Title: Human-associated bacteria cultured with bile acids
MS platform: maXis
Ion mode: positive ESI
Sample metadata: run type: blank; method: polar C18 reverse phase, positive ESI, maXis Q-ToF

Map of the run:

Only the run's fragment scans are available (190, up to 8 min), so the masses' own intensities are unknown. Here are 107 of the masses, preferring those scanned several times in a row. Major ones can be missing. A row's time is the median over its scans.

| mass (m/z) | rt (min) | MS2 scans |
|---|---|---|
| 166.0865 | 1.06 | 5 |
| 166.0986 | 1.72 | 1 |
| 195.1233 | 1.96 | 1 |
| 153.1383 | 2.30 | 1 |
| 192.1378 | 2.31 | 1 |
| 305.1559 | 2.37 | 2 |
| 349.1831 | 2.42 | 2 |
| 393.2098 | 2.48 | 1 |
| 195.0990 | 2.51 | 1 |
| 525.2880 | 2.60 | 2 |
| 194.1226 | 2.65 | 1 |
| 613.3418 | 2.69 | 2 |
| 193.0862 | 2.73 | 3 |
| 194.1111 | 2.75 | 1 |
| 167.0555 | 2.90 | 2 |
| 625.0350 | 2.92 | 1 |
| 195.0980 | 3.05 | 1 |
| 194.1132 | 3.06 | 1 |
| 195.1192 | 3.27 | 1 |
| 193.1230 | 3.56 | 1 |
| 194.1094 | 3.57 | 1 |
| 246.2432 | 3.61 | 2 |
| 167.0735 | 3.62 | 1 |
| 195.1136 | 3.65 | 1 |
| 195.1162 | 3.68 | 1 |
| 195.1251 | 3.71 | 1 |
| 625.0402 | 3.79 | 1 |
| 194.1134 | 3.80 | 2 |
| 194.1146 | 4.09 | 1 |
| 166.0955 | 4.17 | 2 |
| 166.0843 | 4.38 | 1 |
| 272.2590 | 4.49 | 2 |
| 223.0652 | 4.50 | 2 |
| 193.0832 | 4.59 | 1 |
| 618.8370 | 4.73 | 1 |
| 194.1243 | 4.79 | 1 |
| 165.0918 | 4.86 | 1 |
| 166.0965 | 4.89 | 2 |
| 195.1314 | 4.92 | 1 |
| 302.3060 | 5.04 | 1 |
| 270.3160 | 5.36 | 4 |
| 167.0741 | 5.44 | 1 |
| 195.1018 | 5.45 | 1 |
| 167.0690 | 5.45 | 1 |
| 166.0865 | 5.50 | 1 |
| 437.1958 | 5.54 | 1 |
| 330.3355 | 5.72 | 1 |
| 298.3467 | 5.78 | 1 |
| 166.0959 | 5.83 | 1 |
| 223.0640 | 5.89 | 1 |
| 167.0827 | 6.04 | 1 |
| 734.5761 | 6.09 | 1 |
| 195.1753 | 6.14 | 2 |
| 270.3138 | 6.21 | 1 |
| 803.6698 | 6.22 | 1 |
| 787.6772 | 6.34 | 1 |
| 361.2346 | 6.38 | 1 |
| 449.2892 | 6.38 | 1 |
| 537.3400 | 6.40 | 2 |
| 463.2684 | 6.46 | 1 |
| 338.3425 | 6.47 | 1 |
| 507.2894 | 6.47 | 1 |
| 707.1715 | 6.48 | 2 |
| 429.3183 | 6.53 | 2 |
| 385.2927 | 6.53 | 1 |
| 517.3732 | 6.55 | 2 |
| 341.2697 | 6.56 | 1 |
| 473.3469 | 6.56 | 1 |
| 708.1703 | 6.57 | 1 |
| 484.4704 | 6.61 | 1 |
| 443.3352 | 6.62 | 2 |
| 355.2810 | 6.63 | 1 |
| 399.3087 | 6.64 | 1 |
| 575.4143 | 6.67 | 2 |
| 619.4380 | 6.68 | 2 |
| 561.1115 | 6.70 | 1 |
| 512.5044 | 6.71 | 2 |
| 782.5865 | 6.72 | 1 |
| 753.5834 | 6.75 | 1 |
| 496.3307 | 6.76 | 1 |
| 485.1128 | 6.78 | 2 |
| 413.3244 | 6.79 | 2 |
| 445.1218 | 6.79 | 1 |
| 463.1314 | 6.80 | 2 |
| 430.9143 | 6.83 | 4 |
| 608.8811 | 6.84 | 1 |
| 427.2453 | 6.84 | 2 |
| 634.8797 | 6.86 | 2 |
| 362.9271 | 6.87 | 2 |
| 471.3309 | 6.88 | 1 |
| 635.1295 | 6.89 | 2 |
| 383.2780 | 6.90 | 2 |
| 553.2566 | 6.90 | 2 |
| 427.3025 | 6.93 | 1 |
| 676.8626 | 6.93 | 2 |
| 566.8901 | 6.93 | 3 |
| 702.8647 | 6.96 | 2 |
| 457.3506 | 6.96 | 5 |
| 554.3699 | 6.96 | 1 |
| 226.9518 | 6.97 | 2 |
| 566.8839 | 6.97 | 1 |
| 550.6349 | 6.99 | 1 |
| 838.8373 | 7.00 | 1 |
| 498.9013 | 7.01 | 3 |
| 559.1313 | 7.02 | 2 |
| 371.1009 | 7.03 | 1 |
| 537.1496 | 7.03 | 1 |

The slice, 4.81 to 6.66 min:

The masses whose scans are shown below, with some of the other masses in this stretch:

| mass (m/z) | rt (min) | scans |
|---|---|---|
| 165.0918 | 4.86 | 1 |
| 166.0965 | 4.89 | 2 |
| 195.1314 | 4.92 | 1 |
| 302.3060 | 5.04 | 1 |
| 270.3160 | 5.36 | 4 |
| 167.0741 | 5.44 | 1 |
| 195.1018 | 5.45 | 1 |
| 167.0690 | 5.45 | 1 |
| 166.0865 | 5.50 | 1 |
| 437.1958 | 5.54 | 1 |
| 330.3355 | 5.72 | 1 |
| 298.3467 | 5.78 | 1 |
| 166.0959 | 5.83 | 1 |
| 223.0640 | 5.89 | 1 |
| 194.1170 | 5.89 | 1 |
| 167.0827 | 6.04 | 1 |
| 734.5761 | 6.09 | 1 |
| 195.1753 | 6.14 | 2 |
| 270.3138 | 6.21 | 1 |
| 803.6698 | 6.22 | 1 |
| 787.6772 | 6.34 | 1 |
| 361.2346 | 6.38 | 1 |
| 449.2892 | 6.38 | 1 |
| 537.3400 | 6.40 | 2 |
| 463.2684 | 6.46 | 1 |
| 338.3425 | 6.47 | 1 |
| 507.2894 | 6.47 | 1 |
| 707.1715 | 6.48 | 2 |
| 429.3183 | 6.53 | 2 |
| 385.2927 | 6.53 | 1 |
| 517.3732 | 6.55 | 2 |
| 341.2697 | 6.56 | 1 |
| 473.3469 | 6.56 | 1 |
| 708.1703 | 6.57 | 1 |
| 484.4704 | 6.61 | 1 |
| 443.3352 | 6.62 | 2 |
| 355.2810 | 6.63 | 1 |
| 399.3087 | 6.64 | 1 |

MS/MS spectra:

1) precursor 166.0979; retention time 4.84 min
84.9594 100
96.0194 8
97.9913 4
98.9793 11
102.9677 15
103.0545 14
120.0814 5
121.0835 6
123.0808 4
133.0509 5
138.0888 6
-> Tentative composition C8H12N3O+. A better scan would help confirm this. Some main peaks are unassigned, so the spectrum may be mixed.

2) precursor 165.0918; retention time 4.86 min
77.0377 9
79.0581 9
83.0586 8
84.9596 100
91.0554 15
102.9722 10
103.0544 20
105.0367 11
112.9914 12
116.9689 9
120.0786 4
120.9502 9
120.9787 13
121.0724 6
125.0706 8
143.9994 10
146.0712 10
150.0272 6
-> Tentative composition C10H13O2+. The call may need more than this one scan. Some main peaks are unassigned, so the spectrum may be mixed.

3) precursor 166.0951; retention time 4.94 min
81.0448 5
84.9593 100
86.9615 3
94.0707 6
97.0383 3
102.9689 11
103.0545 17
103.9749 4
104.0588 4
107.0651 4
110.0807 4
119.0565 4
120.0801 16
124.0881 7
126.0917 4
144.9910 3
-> Fragments with one fitting formula: 120.0801 C8H10N+.

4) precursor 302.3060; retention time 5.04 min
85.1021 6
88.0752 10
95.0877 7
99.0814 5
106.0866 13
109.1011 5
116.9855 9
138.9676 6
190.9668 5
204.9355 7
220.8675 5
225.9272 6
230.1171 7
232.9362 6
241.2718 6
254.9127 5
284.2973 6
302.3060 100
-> The ion is C18H40NO2+.

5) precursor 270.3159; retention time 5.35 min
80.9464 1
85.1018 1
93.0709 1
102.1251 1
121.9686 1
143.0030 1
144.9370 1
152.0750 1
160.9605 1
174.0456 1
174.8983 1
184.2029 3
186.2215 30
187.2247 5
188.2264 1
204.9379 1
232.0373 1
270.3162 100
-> The ion is C18H40N+. A better scan would help confirm this.
Peak assignments:
186.2215 = C12H28N+
270.3162 = C18H40N+ precursor

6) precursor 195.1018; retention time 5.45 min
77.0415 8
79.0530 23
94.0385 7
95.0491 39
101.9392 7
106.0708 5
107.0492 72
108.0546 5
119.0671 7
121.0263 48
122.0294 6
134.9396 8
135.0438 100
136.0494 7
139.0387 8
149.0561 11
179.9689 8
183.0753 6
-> Ion C11H15O3+, likely [M+H]+ of C11H14O3; structure open. A better scan would help confirm this.
Peak assignments:
95.0491 = C6H7O+
107.0492 = C7H7O+
135.0438 = C8H7O2+
139.0387 = C7H7O3+

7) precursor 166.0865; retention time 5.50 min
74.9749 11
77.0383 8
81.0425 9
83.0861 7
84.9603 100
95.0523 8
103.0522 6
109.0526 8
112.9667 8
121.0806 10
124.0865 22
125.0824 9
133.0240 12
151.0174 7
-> The ion is C9H12NO2+. Some main peaks are unassigned, so the spectrum may be mixed.

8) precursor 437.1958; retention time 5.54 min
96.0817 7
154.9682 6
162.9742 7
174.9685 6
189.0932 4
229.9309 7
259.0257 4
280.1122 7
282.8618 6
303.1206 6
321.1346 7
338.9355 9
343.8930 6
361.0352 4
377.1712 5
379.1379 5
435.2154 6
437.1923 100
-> Tentative composition C24H30NaO6+. A better scan would help confirm this.

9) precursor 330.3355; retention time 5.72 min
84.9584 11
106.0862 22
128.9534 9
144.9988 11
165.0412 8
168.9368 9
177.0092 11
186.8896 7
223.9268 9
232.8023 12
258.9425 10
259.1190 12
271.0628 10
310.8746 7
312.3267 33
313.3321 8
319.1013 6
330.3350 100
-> The ion is C20H44NO2+. A better scan would help confirm this.

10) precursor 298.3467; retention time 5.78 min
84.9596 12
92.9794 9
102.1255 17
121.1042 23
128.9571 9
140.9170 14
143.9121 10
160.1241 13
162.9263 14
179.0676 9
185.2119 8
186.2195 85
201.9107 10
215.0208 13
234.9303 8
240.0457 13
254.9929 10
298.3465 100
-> Tentative composition C20H44N+. Some main peaks are unassigned, so the spectrum may be mixed.

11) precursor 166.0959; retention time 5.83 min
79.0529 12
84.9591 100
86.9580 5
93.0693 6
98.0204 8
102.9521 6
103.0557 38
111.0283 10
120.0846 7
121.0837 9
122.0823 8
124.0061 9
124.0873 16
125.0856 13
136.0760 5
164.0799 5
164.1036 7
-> Fragments with one fitting formula: 136.0760 C8H10NO+, 93.0693 C7H9+.

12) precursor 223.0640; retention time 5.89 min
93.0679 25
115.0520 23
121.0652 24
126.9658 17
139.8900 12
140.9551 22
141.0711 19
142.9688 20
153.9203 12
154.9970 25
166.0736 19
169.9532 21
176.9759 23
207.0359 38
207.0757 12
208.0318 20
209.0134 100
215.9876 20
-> Likely siloxane background ion. A better scan would help confirm this.

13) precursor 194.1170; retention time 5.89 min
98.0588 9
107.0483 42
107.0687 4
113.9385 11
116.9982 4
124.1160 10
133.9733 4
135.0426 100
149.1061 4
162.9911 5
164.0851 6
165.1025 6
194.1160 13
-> The ion is C11H16NO2+. A better scan would help confirm this.

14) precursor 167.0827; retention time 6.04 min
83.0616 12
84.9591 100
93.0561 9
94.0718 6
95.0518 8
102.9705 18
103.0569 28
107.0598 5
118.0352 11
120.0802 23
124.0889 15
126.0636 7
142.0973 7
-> Fragments with one fitting formula: 120.0802 C8H10N+, 107.0598 C6H7N2+.

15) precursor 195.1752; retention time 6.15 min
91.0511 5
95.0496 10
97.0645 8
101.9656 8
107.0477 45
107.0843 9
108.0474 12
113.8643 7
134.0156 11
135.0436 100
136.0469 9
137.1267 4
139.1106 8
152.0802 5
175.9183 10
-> Tentative composition C13H23O+. A better scan would help confirm this. Some main peaks are unassigned, so the spectrum may be mixed.

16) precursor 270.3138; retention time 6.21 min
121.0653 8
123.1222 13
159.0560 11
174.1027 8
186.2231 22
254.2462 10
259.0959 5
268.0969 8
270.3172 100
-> The ion is C18H40N+. A better scan would help confirm this.

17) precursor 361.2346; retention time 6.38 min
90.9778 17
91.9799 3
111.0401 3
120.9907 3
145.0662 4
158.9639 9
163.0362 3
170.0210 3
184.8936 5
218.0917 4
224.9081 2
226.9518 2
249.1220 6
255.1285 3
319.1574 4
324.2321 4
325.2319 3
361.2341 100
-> Tentative composition C20H34NaO4+. A better scan would help confirm this.

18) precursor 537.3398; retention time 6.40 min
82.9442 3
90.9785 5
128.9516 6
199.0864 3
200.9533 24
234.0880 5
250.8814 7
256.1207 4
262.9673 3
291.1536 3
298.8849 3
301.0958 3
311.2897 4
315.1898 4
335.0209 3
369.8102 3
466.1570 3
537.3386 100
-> Tentative composition C28H50NaO8+. A better scan would help confirm this.

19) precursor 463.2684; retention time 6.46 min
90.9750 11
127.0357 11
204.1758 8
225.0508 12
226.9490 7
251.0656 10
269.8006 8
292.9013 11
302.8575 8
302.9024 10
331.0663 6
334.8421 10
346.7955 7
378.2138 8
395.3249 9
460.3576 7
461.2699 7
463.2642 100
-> Tentative composition C24H40NaO7+. A better scan would help confirm this.

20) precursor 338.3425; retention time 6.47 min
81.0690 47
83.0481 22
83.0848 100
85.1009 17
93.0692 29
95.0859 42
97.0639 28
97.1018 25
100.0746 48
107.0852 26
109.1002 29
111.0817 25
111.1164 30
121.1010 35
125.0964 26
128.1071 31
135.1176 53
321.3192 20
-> Ion C22H44NO+, likely [M+H]+ of C22H43NO; structure open. Class: Fatty Acyls.
Peak assignments:
81.0690 = C6H9+
83.0848 = C6H11+
85.1009 = C6H13+
93.0692 = C7H9+
95.0859 = C7H11+
97.0639 = C6H9O+
97.1018 = C7H13+
107.0852 = C8H11+
109.1002 = C8H13+
111.1164 = C8H15+
121.1010 = C9H13+
125.0964 = C8H13O+
128.1071 = C7H14NO+
135.1176 = C10H15+

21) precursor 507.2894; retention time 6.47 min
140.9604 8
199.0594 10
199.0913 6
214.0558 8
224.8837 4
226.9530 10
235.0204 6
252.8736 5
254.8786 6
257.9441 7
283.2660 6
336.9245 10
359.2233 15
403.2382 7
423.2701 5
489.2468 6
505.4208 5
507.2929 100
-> Tentative composition C26H44NaO8+. A better scan would help confirm this.

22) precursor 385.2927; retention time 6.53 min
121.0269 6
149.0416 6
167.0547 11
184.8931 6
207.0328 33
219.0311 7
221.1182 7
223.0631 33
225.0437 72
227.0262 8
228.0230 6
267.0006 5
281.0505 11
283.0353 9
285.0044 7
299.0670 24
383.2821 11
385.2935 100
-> Likely siloxane background ion.

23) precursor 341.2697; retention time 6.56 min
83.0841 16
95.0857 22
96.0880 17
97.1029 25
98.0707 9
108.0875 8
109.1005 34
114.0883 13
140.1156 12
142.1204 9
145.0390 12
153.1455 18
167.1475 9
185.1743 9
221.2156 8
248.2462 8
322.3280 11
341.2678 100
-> Tentative composition C20H37O4+.

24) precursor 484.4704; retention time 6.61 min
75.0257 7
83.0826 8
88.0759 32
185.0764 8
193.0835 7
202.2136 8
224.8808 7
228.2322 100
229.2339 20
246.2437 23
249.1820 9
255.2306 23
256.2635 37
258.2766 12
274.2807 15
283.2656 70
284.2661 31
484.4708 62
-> Tentative composition C30H62NO3+. A better scan would help confirm this.
Peak assignments:
88.0759 = C4H10NO+
228.2322 = C14H30NO+
246.2437 = C14H32NO2+
255.2306 = C16H31O2+
256.2635 = C16H34NO+
484.4708 = C30H62NO3+ precursor

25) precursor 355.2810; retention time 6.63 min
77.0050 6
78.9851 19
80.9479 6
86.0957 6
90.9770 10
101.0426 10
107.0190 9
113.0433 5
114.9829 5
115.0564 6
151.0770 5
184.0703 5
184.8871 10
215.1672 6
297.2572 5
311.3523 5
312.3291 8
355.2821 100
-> Fragments with one fitting formula: 86.0957 C5H12N+.

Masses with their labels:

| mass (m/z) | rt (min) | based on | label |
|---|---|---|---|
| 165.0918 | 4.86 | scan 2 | tentatively C10H13O2+ (the spectrum may be mixed) |
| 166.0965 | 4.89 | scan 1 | tentatively C8H12N3O+ (the spectrum may be mixed) |
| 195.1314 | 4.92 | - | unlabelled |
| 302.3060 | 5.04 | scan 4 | probably C18H40NO2+ |
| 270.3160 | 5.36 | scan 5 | probably C18H40N+ |
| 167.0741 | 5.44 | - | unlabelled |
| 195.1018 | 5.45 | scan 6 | probably C11H14O3 [M+H]+ |
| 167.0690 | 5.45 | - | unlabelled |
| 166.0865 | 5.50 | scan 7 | probably C9H12NO2+ (the spectrum may be mixed) |
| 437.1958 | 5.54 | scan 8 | tentatively C24H30NaO6+ |
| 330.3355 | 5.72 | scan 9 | probably C20H44NO2+ |
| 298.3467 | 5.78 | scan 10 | tentatively C20H44N+ (the spectrum may be mixed) |
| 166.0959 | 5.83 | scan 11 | unlabelled |
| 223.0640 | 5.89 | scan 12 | probably a siloxane background ion |
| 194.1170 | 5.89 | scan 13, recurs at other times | probably C11H16NO2+ (perhaps background, or a peak's tail) |
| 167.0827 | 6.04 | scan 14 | unlabelled |
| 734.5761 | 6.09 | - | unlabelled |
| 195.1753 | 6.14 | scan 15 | tentatively C13H23O+ (the spectrum may be mixed) |
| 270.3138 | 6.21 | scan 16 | probably C18H40N+ |
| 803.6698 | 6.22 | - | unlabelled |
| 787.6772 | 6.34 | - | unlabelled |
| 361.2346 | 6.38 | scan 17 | tentatively C20H34NaO4+ |
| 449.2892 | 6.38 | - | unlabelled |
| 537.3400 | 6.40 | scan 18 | tentatively C28H50NaO8+ |
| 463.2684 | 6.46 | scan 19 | tentatively C24H40NaO7+ |
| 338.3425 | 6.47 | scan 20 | probably C22H43NO [M+H]+ |
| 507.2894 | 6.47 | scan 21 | tentatively C26H44NaO8+ |
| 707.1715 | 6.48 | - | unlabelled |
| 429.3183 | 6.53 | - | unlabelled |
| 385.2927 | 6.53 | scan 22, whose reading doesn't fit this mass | unlabelled |
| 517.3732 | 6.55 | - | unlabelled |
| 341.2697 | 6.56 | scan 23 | tentatively C20H37O4+ |
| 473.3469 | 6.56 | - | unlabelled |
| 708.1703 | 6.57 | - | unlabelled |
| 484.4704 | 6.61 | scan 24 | tentatively C30H62NO3+ |
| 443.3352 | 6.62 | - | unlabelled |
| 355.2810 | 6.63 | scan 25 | unlabelled |
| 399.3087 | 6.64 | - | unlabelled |